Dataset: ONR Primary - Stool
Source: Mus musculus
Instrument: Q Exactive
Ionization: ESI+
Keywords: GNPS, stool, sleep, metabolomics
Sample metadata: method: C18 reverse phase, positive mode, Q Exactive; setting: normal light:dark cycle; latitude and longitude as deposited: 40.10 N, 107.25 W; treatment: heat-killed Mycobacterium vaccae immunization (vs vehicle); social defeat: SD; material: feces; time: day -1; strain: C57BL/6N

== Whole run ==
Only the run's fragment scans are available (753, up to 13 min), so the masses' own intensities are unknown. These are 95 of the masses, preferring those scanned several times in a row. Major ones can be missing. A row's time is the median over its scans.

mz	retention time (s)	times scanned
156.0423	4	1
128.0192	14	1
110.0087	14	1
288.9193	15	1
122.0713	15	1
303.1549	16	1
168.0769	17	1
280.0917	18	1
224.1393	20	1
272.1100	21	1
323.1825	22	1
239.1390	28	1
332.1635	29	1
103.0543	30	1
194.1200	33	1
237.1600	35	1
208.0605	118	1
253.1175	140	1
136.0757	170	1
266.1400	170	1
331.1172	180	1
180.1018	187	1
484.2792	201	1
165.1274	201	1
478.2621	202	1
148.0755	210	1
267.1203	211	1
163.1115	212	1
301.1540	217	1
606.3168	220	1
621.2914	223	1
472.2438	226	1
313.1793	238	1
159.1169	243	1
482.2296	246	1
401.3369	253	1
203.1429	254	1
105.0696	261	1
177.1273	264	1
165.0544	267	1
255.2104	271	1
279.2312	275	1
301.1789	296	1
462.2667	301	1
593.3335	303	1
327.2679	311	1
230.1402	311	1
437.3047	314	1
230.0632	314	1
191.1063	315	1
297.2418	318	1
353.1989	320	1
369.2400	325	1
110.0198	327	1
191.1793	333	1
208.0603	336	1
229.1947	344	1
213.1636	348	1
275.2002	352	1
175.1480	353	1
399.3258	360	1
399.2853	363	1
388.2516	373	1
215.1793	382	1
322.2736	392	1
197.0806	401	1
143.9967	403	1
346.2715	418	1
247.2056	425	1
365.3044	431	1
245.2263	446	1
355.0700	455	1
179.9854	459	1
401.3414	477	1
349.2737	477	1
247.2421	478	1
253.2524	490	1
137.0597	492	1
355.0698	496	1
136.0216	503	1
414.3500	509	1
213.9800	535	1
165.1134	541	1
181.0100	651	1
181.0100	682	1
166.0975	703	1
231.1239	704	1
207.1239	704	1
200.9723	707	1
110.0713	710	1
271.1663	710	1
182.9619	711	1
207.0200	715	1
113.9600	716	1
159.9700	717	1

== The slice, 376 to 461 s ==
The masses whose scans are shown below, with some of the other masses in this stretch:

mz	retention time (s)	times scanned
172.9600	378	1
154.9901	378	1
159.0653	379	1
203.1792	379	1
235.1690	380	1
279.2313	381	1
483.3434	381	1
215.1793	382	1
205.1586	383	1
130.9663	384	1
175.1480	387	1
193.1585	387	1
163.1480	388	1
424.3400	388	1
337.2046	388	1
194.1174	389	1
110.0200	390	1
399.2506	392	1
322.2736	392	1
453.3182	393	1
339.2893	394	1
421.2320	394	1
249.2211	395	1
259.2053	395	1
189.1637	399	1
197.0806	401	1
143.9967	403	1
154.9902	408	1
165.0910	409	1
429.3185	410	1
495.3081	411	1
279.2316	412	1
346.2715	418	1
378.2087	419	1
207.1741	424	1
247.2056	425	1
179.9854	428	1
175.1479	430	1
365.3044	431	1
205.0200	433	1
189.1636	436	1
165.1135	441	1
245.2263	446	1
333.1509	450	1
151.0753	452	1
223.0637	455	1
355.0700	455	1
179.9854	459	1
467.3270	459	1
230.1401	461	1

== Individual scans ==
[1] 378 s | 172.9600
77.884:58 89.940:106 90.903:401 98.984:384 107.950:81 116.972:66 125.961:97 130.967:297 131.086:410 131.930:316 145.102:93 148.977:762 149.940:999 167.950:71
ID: Reads as inorganic or metal-containing ion. (p = 0.80)

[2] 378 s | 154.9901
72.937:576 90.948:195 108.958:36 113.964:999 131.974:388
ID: Reads as inorganic or metal-containing ion. (p = 0.80)

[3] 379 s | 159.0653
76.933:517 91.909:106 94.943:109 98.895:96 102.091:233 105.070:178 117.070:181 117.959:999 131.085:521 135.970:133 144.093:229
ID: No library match. No confident formula. Fragments with one fitting formula: 105.070 C8H9+.

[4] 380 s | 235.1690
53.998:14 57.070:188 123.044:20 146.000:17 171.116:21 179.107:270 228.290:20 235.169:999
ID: [M+H]+ of C15H22O2, probably 3,5-Ditert-butyl-4-hydroxybenzaldehyde, CC(C)(C)c1cc(C=O)cc(C(C)(C)C)c1O. (p = 0.88).
Possible structures for C15H22O2 [M+H]+ (probability):
  3,5-Ditert-butyl-4-hydroxybenzaldehyde, CC(C)(C)c1cc(C=O)cc(C(C)(C)C)c1O, p=88%
  3,5-Di-tert-butylsalicylaldehyde, CC(C)(C)c1cc(C=O)c(O)c(C(C)(C)C)c1, p=6%
  not listed, p=6%
Fragment ions:
  57.070 = C4H9+ (C11H14O2 lost)
  123.044 = C7H7O2+ (C8H16 lost)
  171.116 = C13H15+
  179.107 = C11H15O2+ (C4H8 lost)
  235.169 = C15H23O2+ (precursor)

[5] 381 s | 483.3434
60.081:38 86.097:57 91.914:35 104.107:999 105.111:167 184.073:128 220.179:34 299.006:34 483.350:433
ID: Ion formula probably C26H47N2O6+. This scan alone may not settle the call. (p = 0.69).
Possible structures for C26H46N2O6 [M+H]+ (probability):
  COCCCOc1cc(COCC(N)C(O)CC(C(=O)NC(CO)C(C)C)C(C)C)ccc1C, p=11%
  not listed, p=89%
Fragment ions:
  86.097 = C5H12N+
  104.107 = C5H14NO+

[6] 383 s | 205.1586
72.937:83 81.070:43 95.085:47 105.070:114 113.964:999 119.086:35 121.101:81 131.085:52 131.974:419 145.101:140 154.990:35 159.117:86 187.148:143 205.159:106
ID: Composition C14H21O+; not identified further. Some main peaks are unassigned, so the spectrum may be mixed.

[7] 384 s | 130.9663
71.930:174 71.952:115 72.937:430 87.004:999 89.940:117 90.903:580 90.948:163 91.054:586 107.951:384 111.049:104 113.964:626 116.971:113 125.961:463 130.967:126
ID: Reads as inorganic or metal-containing ion. (p = 0.80)

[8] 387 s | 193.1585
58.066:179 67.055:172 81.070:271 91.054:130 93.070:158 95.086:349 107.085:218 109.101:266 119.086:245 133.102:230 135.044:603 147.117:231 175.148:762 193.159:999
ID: C13H21O+; most likely C13H20O as [M+H]+. No structure assigned. (p = 0.81).
Fragment ions:
  67.055 = C5H7+ (C8H14O lost)
  81.070 = C6H9+ (C7H12O lost)
  91.054 = C7H7+ (C6H14O lost)
  93.070 = C7H9+ (C6H12O lost)
  95.086 = C7H11+ (C6H10O lost)
  107.085 = C8H11+ (C5H10O lost)
  109.101 = C8H13+ (C5H8O lost)
  119.086 = C9H11+ (C4H10O lost)
  133.102 = C10H13+ (C3H8O lost)
  147.117 = C11H15+ (C2H6O lost)
  175.148 = C13H19+ (H2O lost)
  193.159 = C13H21O+ (precursor)

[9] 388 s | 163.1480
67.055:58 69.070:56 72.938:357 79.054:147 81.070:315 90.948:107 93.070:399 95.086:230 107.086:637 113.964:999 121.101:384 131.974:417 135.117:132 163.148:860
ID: Composition C12H19+; not identified further. (p = 0.99).
Fragment ions:
  67.055 = C5H7+ (C7H12 lost)
  69.070 = C5H9+ (C7H10 lost)
  79.054 = C6H7+ (C6H12 lost)
  81.070 = C6H9+ (C6H10 lost)
  93.070 = C7H9+ (C5H10 lost)
  95.086 = C7H11+ (C5H8 lost)
  107.086 = C8H11+ (C4H8 lost)
  121.101 = C9H13+ (C3H6 lost)
  135.117 = C10H15+ (C2H4 lost)
  163.148 = C12H19+ (precursor)

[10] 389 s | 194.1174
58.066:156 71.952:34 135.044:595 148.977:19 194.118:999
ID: Tentatively (4-carboxyphenyl)methyl-trimethylazanium, C[N+](C)(C)Cc1ccc(C(=O)O)cc1 (C11H16NO2, [M]+). (p = 0.58).
Possible structures for C11H16NO2 [M]+ (probability):
  (4-carboxyphenyl)methyl-trimethylazanium, C[N+](C)(C)Cc1ccc(C(=O)O)cc1, p=58%
  (3-carboxyphenyl)methyl-trimethylazanium, C[N+](C)(C)Cc1cccc(C(=O)O)c1, p=6%
  not listed, p=36%
Fragment ions:
  58.066 = C3H8N+ (C8H8O2 lost)
  135.044 = C8H7O2+ (C3H9N lost)
  194.118 = C11H16NO2+ (precursor)

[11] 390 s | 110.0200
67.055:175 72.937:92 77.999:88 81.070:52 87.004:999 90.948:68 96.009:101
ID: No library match. No confident formula.

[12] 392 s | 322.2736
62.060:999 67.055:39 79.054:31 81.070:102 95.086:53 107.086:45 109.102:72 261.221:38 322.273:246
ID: Tentatively the lipid NAE 18:3 (C20H35NO2, [M+H]+). (p = 0.95).
Fragment ions:
  62.060 = C2H8NO+
  81.070 = C6H9+
  95.086 = C7H11+
  107.086 = C8H11+
  109.102 = C8H13+
  322.273 = C20H36NO2+ (precursor)

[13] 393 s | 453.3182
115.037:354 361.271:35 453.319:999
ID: C24H46NaO6+; most likely C24H46O6 as [M+Na]+. No structure assigned. (p = 0.99).
Fragment ions:
  115.037 = C3H8NaO3+
  361.271 = C21H38NaO3+ (C3H8O3 lost)
  453.319 = C24H46NaO6+ (precursor)

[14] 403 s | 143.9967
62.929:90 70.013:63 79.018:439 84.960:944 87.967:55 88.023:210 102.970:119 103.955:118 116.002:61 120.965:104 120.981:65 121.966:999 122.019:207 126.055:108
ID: Reads as inorganic or metal-containing ion. This scan alone may not settle the call. (p = 0.78)

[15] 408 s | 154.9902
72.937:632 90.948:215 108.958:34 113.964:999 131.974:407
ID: Reads as inorganic or metal-containing ion. (p = 0.80)

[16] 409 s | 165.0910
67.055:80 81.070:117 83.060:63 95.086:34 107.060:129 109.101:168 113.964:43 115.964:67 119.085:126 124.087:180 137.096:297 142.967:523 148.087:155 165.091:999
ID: Composition C10H13O2+; not identified further.

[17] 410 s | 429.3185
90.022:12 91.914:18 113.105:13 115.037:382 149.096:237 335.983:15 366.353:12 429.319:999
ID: Composition C22H46NaO6+; not identified further. This scan alone may not settle the call. (p = 0.95).
Fragment ions:
  115.037 = C3H8NaO3+
  149.096 = C10H13O+
  429.319 = C22H46NaO6+ (precursor)

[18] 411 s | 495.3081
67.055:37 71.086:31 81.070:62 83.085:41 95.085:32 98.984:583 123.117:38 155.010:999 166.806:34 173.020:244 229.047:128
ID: C24H48O8P+; most likely C24H47O8P as [M+H]+. No structure assigned. (p = 0.99). Class: Glycerophospholipids.
Fragment ions:
  81.070 = C6H9+
  83.085 = C6H11+
  98.984 = H4O4P+
  155.010 = C3H8O5P+
  173.020 = C3H10O6P+
  229.047 = C6H14O7P+

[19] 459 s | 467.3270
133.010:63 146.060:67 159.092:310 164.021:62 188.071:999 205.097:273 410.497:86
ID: C29H43N2O3+; most likely C29H42N2O3 as [M+H]+. No structure assigned. (p = 0.87). Class: Carboxylic acids and derivatives.
Fragment ions:
  146.060 = C9H8NO+
  159.092 = C10H11N2+
  188.071 = C11H10NO2+
  205.097 = C11H13N2O2+

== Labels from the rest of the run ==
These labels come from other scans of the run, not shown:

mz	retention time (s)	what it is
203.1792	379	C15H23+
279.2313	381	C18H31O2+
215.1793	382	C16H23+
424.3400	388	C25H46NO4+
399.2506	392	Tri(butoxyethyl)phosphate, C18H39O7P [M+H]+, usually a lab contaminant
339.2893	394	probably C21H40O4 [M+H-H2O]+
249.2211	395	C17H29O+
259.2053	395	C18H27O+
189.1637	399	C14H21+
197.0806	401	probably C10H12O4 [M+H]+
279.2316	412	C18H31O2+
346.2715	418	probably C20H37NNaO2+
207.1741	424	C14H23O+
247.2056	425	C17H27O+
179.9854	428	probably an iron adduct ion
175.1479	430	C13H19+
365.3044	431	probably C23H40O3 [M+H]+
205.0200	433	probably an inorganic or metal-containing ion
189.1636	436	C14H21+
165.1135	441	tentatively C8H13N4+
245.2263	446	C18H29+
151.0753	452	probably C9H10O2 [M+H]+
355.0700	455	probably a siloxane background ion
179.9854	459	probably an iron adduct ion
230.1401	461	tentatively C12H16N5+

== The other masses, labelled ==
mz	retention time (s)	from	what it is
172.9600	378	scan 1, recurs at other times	probably an inorganic or metal-containing ion (perhaps background, or a peak's tail)
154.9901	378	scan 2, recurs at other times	probably an inorganic or metal-containing ion (perhaps background, or a peak's tail)
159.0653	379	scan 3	unknown
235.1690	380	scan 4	likely 3,5-Ditert-butyl-4-hydroxybenzaldehyde, C15H22O2 [M+H]+, usually a lab contaminant
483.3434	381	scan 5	tentatively C26H47N2O6+
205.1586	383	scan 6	probably C14H21O+ (the spectrum may be mixed)
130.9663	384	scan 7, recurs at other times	probably an inorganic or metal-containing ion (perhaps background, or a peak's tail)
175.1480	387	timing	probably [M+H-H2O]+ of the molecule that gives 193.1585 (C13H20O)
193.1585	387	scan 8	probably C13H20O [M+H]+
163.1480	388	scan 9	C12H19+
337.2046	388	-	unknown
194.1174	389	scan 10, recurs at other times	tentatively (4-carboxyphenyl)methyl-trimethylazanium, C11H16NO2 [M]+, usually a lab contaminant (perhaps background, or a peak's tail)
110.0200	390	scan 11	unknown
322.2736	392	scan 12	tentatively NAE 18:3, C20H35NO2 [M+H]+
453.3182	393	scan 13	probably C24H46O6 [M+Na]+
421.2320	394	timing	probably [M+Na]+ of the molecule that gives 399.2506 (Tri(butoxyethyl)phosphate), usually a lab contaminant
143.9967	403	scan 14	probably an inorganic or metal-containing ion
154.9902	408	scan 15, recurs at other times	probably an inorganic or metal-containing ion (perhaps background, or a peak's tail)
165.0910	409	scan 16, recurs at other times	probably C10H13O2+ (perhaps background, or a peak's tail)
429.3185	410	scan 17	probably C22H46NaO6+
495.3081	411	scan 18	probably C24H47O8P [M+H]+
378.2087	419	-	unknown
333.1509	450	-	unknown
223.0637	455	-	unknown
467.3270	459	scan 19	probably C29H42N2O3 [M+H]+

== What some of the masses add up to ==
- At 387 s, 2 masses probably come from one molecule, C13H20O: 193.1585 [M+H]+ and 175.1480 [M+H-H2O]+.
- At 392 s, 2 masses probably come from one molecule, Tri(butoxyethyl)phosphate (C18H39O7P), usually a lab contaminant: 399.2506 [M+H]+ and 421.2320 [M+Na]+.